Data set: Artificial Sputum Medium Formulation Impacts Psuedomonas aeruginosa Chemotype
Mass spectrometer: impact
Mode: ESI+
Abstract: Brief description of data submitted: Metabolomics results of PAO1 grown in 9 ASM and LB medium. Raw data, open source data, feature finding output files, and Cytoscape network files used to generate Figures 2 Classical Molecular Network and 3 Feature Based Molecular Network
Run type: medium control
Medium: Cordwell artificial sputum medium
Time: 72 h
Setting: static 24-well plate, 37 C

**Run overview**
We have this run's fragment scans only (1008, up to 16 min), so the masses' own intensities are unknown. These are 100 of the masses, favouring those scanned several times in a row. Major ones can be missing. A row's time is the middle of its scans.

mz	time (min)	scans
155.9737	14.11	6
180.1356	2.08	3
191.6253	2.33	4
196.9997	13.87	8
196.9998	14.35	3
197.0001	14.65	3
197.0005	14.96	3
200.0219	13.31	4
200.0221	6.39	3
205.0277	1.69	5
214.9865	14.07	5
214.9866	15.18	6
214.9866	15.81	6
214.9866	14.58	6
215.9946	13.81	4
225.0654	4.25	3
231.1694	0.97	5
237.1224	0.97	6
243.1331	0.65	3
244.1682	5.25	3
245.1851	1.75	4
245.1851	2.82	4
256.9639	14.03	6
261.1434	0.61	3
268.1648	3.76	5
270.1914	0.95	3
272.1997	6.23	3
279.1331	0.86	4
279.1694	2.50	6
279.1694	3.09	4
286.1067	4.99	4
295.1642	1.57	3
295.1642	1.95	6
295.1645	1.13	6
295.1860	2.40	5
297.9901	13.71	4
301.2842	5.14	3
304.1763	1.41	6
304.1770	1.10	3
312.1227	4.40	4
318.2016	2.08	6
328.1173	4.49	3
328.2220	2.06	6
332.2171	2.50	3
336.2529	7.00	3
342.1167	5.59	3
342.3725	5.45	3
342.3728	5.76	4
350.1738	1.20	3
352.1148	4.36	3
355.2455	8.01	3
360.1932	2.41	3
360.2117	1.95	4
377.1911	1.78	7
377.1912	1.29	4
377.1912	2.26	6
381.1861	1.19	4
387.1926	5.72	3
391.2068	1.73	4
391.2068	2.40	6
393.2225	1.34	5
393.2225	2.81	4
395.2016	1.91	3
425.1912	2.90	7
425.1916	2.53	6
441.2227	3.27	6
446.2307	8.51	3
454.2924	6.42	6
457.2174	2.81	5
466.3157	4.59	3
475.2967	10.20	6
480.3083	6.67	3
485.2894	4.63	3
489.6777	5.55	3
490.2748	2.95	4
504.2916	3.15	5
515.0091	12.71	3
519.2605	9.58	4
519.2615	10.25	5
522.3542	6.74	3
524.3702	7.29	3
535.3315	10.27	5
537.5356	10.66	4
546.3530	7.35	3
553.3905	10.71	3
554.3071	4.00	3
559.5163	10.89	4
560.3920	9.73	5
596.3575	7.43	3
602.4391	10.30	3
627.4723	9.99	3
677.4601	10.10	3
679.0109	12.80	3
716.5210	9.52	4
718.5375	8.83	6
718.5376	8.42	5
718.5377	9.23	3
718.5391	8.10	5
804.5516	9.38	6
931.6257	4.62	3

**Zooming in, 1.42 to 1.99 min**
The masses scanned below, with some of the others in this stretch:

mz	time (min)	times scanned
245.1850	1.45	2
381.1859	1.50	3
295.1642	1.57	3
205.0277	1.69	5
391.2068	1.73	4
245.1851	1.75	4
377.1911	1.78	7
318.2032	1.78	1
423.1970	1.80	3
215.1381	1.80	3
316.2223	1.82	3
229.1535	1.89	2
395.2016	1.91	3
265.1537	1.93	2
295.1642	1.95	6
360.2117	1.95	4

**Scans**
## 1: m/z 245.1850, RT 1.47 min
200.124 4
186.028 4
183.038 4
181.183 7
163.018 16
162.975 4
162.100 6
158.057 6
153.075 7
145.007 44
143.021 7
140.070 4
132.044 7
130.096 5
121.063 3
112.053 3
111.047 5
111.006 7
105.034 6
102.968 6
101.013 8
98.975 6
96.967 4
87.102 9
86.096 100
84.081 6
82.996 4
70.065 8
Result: Ion C12H25N2O3+, likely [M+H]+ of C12H24N2O3; structure open. Likely class: Carboxylic acids and derivatives.
Ranked candidates for C12H24N2O3 [M+H]+: Leucylleucine, CC(C)CC(N)C(=O)NC(CC(C)C)C(=O)O, p=11%; H-Leu-Ile-OH, CCC(C)C(NC(=O)C(N)CC(C)C)C(=O)O, p=4%; none of these, p=85%
Peak formulas, by exact mass: 105.034 C7H5O+; 86.096 C5H12N+; 84.081 C5H10N+; 70.065 C4H8N+

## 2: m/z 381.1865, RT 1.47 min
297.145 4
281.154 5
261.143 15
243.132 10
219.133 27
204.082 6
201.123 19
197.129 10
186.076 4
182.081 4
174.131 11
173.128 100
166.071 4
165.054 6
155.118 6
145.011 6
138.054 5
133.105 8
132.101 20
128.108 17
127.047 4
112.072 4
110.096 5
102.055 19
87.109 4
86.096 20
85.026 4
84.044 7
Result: Ion C15H29N2O9+, likely [M+H]+ of C15H28N2O9; structure open.
Peak formulas, by exact mass: 297.145 C14H21N2O5+; 261.143 C11H21N2O5+; 243.132 C11H19N2O4+; 219.133 C9H19N2O4+; 201.123 C9H17N2O3+; 197.129 C10H17N2O2+; 186.076 C8H12NO4+; 182.081 C9H12NO3+; 173.128 C8H17N2O2+; 165.054 C9H9O3+; 155.118 C8H15N2O+; 138.054 C7H8NO2+; 132.101 C6H14NO2+; 110.096 C7H12N+; 102.055 C4H8NO2+; 86.096 C5H12N+; 84.044 C4H6NO+

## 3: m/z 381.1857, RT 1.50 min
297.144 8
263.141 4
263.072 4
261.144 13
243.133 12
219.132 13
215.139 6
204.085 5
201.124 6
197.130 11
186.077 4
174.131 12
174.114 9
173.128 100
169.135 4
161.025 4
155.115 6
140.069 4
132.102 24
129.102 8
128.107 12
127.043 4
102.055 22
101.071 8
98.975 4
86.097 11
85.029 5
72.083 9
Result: Ion C15H29N2O9+, likely [M+H]+ of C15H28N2O9; structure open. Likely class: Carboxylic acids and derivatives.
Peak formulas, by exact mass: 297.144 C14H21N2O5+; 261.144 C11H21N2O5+; 243.133 C11H19N2O4+; 219.132 C9H19N2O4+; 215.139 C10H19N2O3+; 204.085 C8H14NO5+; 201.124 C9H17N2O3+; 173.128 C8H17N2O2+; 132.102 C6H14NO2+; 129.102 C6H13N2O+; 128.107 C7H14NO+; 102.055 C4H8NO2+; 101.071 C4H9N2O+; 86.097 C5H12N+

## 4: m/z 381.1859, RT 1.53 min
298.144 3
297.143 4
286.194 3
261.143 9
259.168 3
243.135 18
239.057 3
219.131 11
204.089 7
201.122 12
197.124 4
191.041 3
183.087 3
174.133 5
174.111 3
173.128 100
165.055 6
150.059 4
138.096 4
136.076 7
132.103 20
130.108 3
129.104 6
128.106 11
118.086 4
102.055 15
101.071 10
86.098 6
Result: Ion C15H29N2O9+, likely [M+H]+ of C15H28N2O9; structure open. Likely class: Carboxylic acids and derivatives.
Peak formulas, by exact mass: 261.143 C11H21N2O5+; 201.122 C9H17N2O3+; 173.128 C8H17N2O2+; 165.055 C9H9O3+; 136.076 C8H10NO+; 128.106 C7H14NO+; 102.055 C4H8NO2+; 101.071 C4H9N2O+

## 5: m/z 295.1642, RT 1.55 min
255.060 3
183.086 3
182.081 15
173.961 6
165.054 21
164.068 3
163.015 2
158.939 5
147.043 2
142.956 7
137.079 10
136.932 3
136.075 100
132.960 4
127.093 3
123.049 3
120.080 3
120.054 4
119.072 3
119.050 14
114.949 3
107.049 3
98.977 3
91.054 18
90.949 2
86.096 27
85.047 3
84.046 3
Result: Likely H-Leu-Tyr-OH, CC(C)CC(N)C(=O)NC(Cc1ccc(O)cc1)C(=O)O or a close isomer (C15H22N2O4, [M+H]+). Likely class: Carboxylic acids and derivatives.
Ranked candidates for C15H22N2O4 [M+H]+: H-Leu-Tyr-OH, CC(C)CC(N)C(=O)NC(Cc1ccc(O)cc1)C(=O)O, p=18%; Ile-Tyr, CCC(C)C(N)C(=O)NC(Cc1ccc(O)cc1)C(=O)O, p=4%; 2-(6-aminohexanoylamino)-3-(4-hydroxyphenyl)propanoic acid, NCCCCCC(=O)NC(Cc1ccc(O)cc1)C(=O)O, p=3%; none of these, p=75%
Peak formulas, by exact mass: 182.081 C9H12NO3+; 165.054 C9H9O3+; 136.075 C8H10NO+; 119.050 C8H7O+; 91.054 C7H7+; 86.096 C5H12N+

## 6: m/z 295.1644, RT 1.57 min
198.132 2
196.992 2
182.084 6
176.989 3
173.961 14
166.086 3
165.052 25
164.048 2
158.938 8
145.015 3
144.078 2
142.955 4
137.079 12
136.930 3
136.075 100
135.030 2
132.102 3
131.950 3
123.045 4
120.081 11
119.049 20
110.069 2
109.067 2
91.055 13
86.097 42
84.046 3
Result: Likely H-Leu-Tyr-OH, CC(C)CC(N)C(=O)NC(Cc1ccc(O)cc1)C(=O)O or a close isomer (C15H22N2O4, [M+H]+). Likely class: Carboxylic acids and derivatives.
Ranked candidates for C15H22N2O4 [M+H]+: H-Leu-Tyr-OH, CC(C)CC(N)C(=O)NC(Cc1ccc(O)cc1)C(=O)O, p=18%; Ile-Tyr, CCC(C)C(N)C(=O)NC(Cc1ccc(O)cc1)C(=O)O, p=4%; 2-(6-aminohexanoylamino)-3-(4-hydroxyphenyl)propanoic acid, NCCCCCC(=O)NC(Cc1ccc(O)cc1)C(=O)O, p=3%; none of these, p=75%
Peak formulas, by exact mass: 136.075 C8H10NO+; 120.081 C8H10N+; 119.049 C8H7O+; 86.097 C5H12N+

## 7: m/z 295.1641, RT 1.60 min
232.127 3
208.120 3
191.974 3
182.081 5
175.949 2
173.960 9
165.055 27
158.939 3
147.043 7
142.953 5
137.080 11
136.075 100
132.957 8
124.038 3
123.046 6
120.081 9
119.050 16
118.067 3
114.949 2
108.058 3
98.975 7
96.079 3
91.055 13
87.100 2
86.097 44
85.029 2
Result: Likely H-Leu-Tyr-OH, CC(C)CC(N)C(=O)NC(Cc1ccc(O)cc1)C(=O)O or a close isomer (C15H22N2O4, [M+H]+).
Ranked candidates for C15H22N2O4 [M+H]+: H-Leu-Tyr-OH, CC(C)CC(N)C(=O)NC(Cc1ccc(O)cc1)C(=O)O, p=18%; Ile-Tyr, CCC(C)C(N)C(=O)NC(Cc1ccc(O)cc1)C(=O)O, p=4%; 2-(6-aminohexanoylamino)-3-(4-hydroxyphenyl)propanoic acid, NCCCCCC(=O)NC(Cc1ccc(O)cc1)C(=O)O, p=3%; none of these, p=75%
Peak formulas, by exact mass: 182.081 C9H12NO3+; 165.055 C9H9O3+; 147.043 C9H7O2+; 136.075 C8H10NO+; 120.081 C8H10N+; 119.050 C8H7O+; 86.097 C5H12N+

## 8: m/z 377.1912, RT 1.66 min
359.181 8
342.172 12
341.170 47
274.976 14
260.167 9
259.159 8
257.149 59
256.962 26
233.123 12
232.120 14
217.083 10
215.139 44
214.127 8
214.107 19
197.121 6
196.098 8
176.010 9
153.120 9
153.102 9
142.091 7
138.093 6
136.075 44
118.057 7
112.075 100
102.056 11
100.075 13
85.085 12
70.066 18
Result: Ion C16H29N2O8+, likely [M+H]+ of C16H28N2O8; structure open. Likely class: Carboxylic acids and derivatives.
Ranked candidates for C16H28N2O8 [M+H]+: CC(C)C(NC(=O)C1CCCN1CC1(O)OC(CO)C(O)C1O)C(=O)O (in silico), p=12%; CC(C)C(NC(=O)C1CCCN1CC(=O)C(O)C(O)C(O)CO)C(=O)O (in silico), p=7%; none of these, p=81%
Peak formulas, by exact mass: 359.181 C16H27N2O7+; 341.170 C16H25N2O6+; 257.149 C12H21N2O4+; 232.120 C13H16N2O2+•; 215.139 C10H19N2O3+; 214.107 C10H16NO4+; 153.102 C8H13N2O+; 136.075 C8H10NO+; 112.075 C6H10NO+; 100.075 C5H10NO+; 70.066 C4H8N+

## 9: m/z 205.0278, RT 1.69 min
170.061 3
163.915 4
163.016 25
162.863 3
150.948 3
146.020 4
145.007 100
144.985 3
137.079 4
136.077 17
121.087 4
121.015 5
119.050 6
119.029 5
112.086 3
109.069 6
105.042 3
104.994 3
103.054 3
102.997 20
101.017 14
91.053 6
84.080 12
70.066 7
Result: Mass differences fit C2H2O to 163.016, C2H4O2 to 145.007. Formula: undetermined. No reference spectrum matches.

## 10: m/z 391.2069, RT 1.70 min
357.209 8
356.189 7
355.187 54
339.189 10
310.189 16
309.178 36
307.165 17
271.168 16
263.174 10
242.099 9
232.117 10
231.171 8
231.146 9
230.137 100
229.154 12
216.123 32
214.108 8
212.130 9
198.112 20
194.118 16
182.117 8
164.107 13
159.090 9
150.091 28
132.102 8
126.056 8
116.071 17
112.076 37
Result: Ion C17H31N2O8+, likely [M+H]+ of C17H30N2O8; structure open. Likely class: Carboxylic acids and derivatives.
Ranked candidates for C17H30N2O8 [M+H]+: CC(C)CC(NCC(=O)C(O)C(O)C(O)CO)C(=O)N1CCCC1C(=O)O (in silico), p=12%; CCC(C)C(NCC(=O)C(O)C(O)C(O)CO)C(=O)N1CCCC1C(=O)O (in silico), p=4%; none of these, p=84%
Peak formulas, by exact mass: 355.187 C17H27N2O6+; 310.189 C16H26N2O4+•; 309.178 C16H25N2O4+; 307.165 C16H23N2O4+; 263.174 C15H23N2O2+; 232.117 C10H18NO5+; 231.171 C11H23N2O3+; 230.137 C11H20NO4+; 229.154 C11H21N2O3+; 216.123 C10H18NO4+; 214.108 C10H16NO4+; 198.112 C10H16NO3+; 194.118 C11H16NO2+; 182.117 C10H16NO2+; 164.107 C10H14NO+; 150.091 C9H12NO+; 132.102 C6H14NO2+; 116.071 C5H10NO2+; 112.076 C6H10NO+

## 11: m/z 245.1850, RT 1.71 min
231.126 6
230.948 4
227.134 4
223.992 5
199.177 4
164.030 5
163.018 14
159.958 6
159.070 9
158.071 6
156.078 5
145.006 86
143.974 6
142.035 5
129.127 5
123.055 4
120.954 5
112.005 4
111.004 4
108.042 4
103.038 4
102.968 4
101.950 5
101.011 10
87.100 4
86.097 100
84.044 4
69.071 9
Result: Ion C12H25N2O3+, likely [M+H]+ of C12H24N2O3; structure open. Likely class: Carboxylic acids and derivatives.
Ranked candidates for C12H24N2O3 [M+H]+: Leucylleucine, CC(C)CC(N)C(=O)NC(CC(C)C)C(=O)O, p=11%; H-Leu-Ile-OH, CCC(C)C(NC(=O)C(N)CC(C)C)C(=O)O, p=7%; none of these, p=82%
Peak formulas, by exact mass: 129.127 C8H17O+; 123.055 C6H7N2O+; 86.097 C5H12N+; 84.044 C4H6NO+

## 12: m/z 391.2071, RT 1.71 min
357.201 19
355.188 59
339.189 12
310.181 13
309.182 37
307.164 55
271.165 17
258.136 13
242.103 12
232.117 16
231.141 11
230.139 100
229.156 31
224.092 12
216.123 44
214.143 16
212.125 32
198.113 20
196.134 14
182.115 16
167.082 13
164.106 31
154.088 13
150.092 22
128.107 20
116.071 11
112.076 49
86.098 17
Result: Ion formula probably C17H31N2O8+. A better scan would help confirm this.
Peak formulas, by exact mass: 309.182 C16H25N2O4+; 307.164 C16H23N2O4+; 271.165 C13H23N2O4+; 258.136 C15H18N2O2+•; 242.103 C14H14N2O2+•; 232.117 C10H18NO5+; 230.139 C11H20NO4+; 229.156 C16H21O+; 216.123 C10H18NO4+; 214.143 C11H20NO3+; 198.113 C10H16NO3+; 196.134 C11H18NO2+; 167.082 C8H11N2O2+; 164.106 C10H14NO+; 150.092 C9H12NO+; 128.107 C7H14NO+; 116.071 C5H10NO2+; 112.076 C6H10NO+

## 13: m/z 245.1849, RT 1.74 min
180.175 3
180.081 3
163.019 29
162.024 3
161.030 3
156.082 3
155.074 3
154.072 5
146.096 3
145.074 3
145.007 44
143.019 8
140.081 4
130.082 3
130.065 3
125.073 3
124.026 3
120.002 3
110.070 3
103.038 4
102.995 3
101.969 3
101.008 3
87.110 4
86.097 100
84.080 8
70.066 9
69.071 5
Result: Ion C12H25N2O3+, likely [M+H]+ of C12H24N2O3; structure open. Likely class: Carboxylic acids and derivatives.
Peak formulas, by exact mass: 103.038 C4H7O3+; 86.097 C5H12N+; 84.080 C5H10N+; 69.071 C5H9+

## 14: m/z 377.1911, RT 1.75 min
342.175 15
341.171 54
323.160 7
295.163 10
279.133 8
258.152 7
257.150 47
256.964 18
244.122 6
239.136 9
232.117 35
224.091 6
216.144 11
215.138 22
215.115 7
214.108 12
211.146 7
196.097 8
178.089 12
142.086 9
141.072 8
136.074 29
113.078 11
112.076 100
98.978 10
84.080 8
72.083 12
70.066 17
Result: Ion C16H29N2O8+, likely [M+H]+ of C16H28N2O8; structure open. Likely class: Carboxylic acids and derivatives.
Ranked candidates for C16H28N2O8 [M+H]+: CC(C)C(NC(=O)C1CCCN1CC1(O)OC(CO)C(O)C1O)C(=O)O (in silico), p=12%; CC(C)C(NC(=O)C1CCCN1CC(=O)C(O)C(O)C(O)CO)C(=O)O (in silico), p=7%; none of these, p=81%
Peak formulas, by exact mass: 341.171 C16H25N2O6+; 323.160 C16H23N2O5+; 295.163 C15H23N2O4+; 279.133 C14H19N2O4+; 257.150 C12H21N2O4+; 232.117 C10H18NO5+; 215.138 C10H19N2O3+; 214.108 C10H16NO4+; 196.097 C10H14NO3+; 142.086 C7H12NO2+; 112.076 C6H10NO+; 84.080 C5H10N+; 70.066 C4H8N+

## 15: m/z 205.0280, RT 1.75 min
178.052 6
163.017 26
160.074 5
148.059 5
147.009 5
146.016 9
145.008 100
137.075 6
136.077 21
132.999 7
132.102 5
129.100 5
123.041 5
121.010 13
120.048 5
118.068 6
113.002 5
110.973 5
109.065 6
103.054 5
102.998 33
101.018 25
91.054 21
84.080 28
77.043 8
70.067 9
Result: Mass differences fit C2H2O to 163.017, C2H4O2 to 145.008. Fragments with one fitting formula: 109.065 C7H9O+, 91.054 C7H7+. Formula: undetermined. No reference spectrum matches.

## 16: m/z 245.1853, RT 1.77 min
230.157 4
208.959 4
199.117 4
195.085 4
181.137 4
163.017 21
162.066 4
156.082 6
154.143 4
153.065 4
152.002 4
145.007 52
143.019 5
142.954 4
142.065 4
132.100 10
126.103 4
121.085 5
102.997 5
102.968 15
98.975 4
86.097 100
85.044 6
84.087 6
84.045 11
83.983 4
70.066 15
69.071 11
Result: Ion C12H25N2O3+, likely [M+H]+ of C12H24N2O3; structure open.

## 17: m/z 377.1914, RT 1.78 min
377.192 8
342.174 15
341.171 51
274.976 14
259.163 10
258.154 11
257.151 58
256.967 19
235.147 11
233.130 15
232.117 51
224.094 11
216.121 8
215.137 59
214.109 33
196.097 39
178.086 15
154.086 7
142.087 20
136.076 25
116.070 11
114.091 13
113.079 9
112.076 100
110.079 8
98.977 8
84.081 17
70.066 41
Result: Ion C16H29N2O8+, likely [M+H]+ of C16H28N2O8; structure open. Likely class: Carboxylic acids and derivatives.
Ranked candidates for C16H28N2O8 [M+H]+: CC(C)C(NC(=O)C1CCCN1CC1(O)OC(CO)C(O)C1O)C(=O)O (in silico), p=12%; CC(C)C(NC(=O)C1CCCN1CC(=O)C(O)C(O)C(O)CO)C(=O)O (in silico), p=7%; none of these, p=81%
Peak formulas, by exact mass: 377.192 precursor; 341.171 C16H25N2O6+; 259.163 C12H23N2O4+; 232.117 C10H18NO5+; 216.121 C10H18NO4+; 215.137 C10H19N2O3+; 214.109 C13H14N2O+•; 196.097 C10H14NO3+; 178.086 C10H12NO2+; 154.086 C8H12NO2+; 142.087 C7H12NO2+; 136.076 C8H10NO+; 116.070 C5H10NO2+; 114.091 C6H12NO+; 112.076 C6H10NO+; 84.081 C5H10N+; 70.066 C4H8N+

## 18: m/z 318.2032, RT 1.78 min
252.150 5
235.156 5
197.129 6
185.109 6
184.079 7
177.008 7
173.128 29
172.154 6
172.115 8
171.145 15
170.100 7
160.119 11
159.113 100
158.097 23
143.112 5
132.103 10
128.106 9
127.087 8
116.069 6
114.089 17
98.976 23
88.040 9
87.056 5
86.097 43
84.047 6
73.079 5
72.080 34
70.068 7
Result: Ion C14H28N3O5+, likely [M+H]+ of C14H27N3O5; structure open. A better scan would help confirm this.
Ranked candidates for C14H27N3O5 [M+H]+: Ser-Val-Ile, CCC(C)C(NC(=O)C(NC(=O)C(N)CO)C(C)C)C(=O)O, p=8%; Ser-Val-Leu, CC(C)CC(NC(=O)C(NC(=O)C(N)CO)C(C)C)C(=O)O, p=7%; Ser-Leu-Val, CC(C)CC(NC(=O)C(N)CO)C(=O)NC(C(=O)O)C(C)C, p=3%; none of these, p=82%
Peak formulas, by exact mass: 197.129 C10H17N2O2+; 173.128 C8H17N2O2+; 159.113 C7H15N2O2+; 158.097 C11H12N+; 128.106 C7H14NO+; 127.087 C6H11N2O+; 87.056 C3H7N2O+; 86.097 C5H12N+; 72.080 C4H10N+

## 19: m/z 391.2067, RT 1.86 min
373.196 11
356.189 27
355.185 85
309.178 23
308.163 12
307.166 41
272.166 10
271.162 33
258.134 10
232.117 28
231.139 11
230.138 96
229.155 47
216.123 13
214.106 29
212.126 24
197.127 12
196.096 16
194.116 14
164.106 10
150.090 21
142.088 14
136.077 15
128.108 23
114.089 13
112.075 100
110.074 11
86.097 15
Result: Ion C17H31N2O8+, likely [M+H]+ of C17H30N2O8; structure open. A better scan would help confirm this.
Peak formulas, by exact mass: 373.196 C17H29N2O7+; 355.185 C17H27N2O6+; 307.166 C16H23N2O4+; 258.134 C12H20NO5+; 232.117 C10H18NO5+; 230.138 C11H20NO4+; 229.155 C11H21N2O3+; 216.123 C10H18NO4+; 214.106 C10H16NO4+; 212.126 C11H18NO3+; 197.127 C10H17N2O2+; 196.096 C10H14NO3+; 194.116 C11H16NO2+; 164.106 C10H14NO+; 150.090 C9H12NO+; 112.075 C6H10NO+; 86.097 C5H12N+

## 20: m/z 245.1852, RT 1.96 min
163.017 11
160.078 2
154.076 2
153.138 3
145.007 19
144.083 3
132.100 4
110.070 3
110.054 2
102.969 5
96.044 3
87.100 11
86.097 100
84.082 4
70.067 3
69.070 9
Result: Ion C12H25N2O3+, likely [M+H]+ of C12H24N2O3; structure open. Likely class: Carboxylic acids and derivatives.
Ranked candidates for C12H24N2O3 [M+H]+: Leucylleucine, CC(C)CC(N)C(=O)NC(CC(C)C)C(=O)O, p=7%; H-Leu-Ile-OH, CCC(C)C(NC(=O)C(N)CC(C)C)C(=O)O, p=7%; H-Ile-Leu-OH, CCC(C)C(N)C(=O)NC(CC(C)C)C(=O)O, p=4%; none of these, p=82%
Peak formulas, by exact mass: 86.097 C5H12N+; 69.070 C5H9+

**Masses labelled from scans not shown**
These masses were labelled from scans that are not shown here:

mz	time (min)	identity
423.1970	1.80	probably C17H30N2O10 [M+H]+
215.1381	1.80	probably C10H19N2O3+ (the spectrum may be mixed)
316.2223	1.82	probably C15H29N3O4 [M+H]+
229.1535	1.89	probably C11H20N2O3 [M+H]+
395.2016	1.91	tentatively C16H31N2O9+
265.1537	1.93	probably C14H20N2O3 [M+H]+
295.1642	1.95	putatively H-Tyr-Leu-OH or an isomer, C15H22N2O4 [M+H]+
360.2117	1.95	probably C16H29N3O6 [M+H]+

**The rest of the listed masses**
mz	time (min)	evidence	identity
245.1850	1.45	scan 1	probably C12H24N2O3 [M+H]+
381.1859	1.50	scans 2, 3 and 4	probably C15H28N2O9 [M+H]+
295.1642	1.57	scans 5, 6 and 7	likely H-Leu-Tyr-OH or an isomer, C15H22N2O4 [M+H]+
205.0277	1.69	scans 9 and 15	unknown
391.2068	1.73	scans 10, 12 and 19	probably C17H30N2O8 [M+H]+
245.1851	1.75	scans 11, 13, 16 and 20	probably C12H24N2O3 [M+H]+
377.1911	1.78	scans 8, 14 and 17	probably C16H28N2O8 [M+H]+
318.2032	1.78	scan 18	probably C14H27N3O5 [M+H]+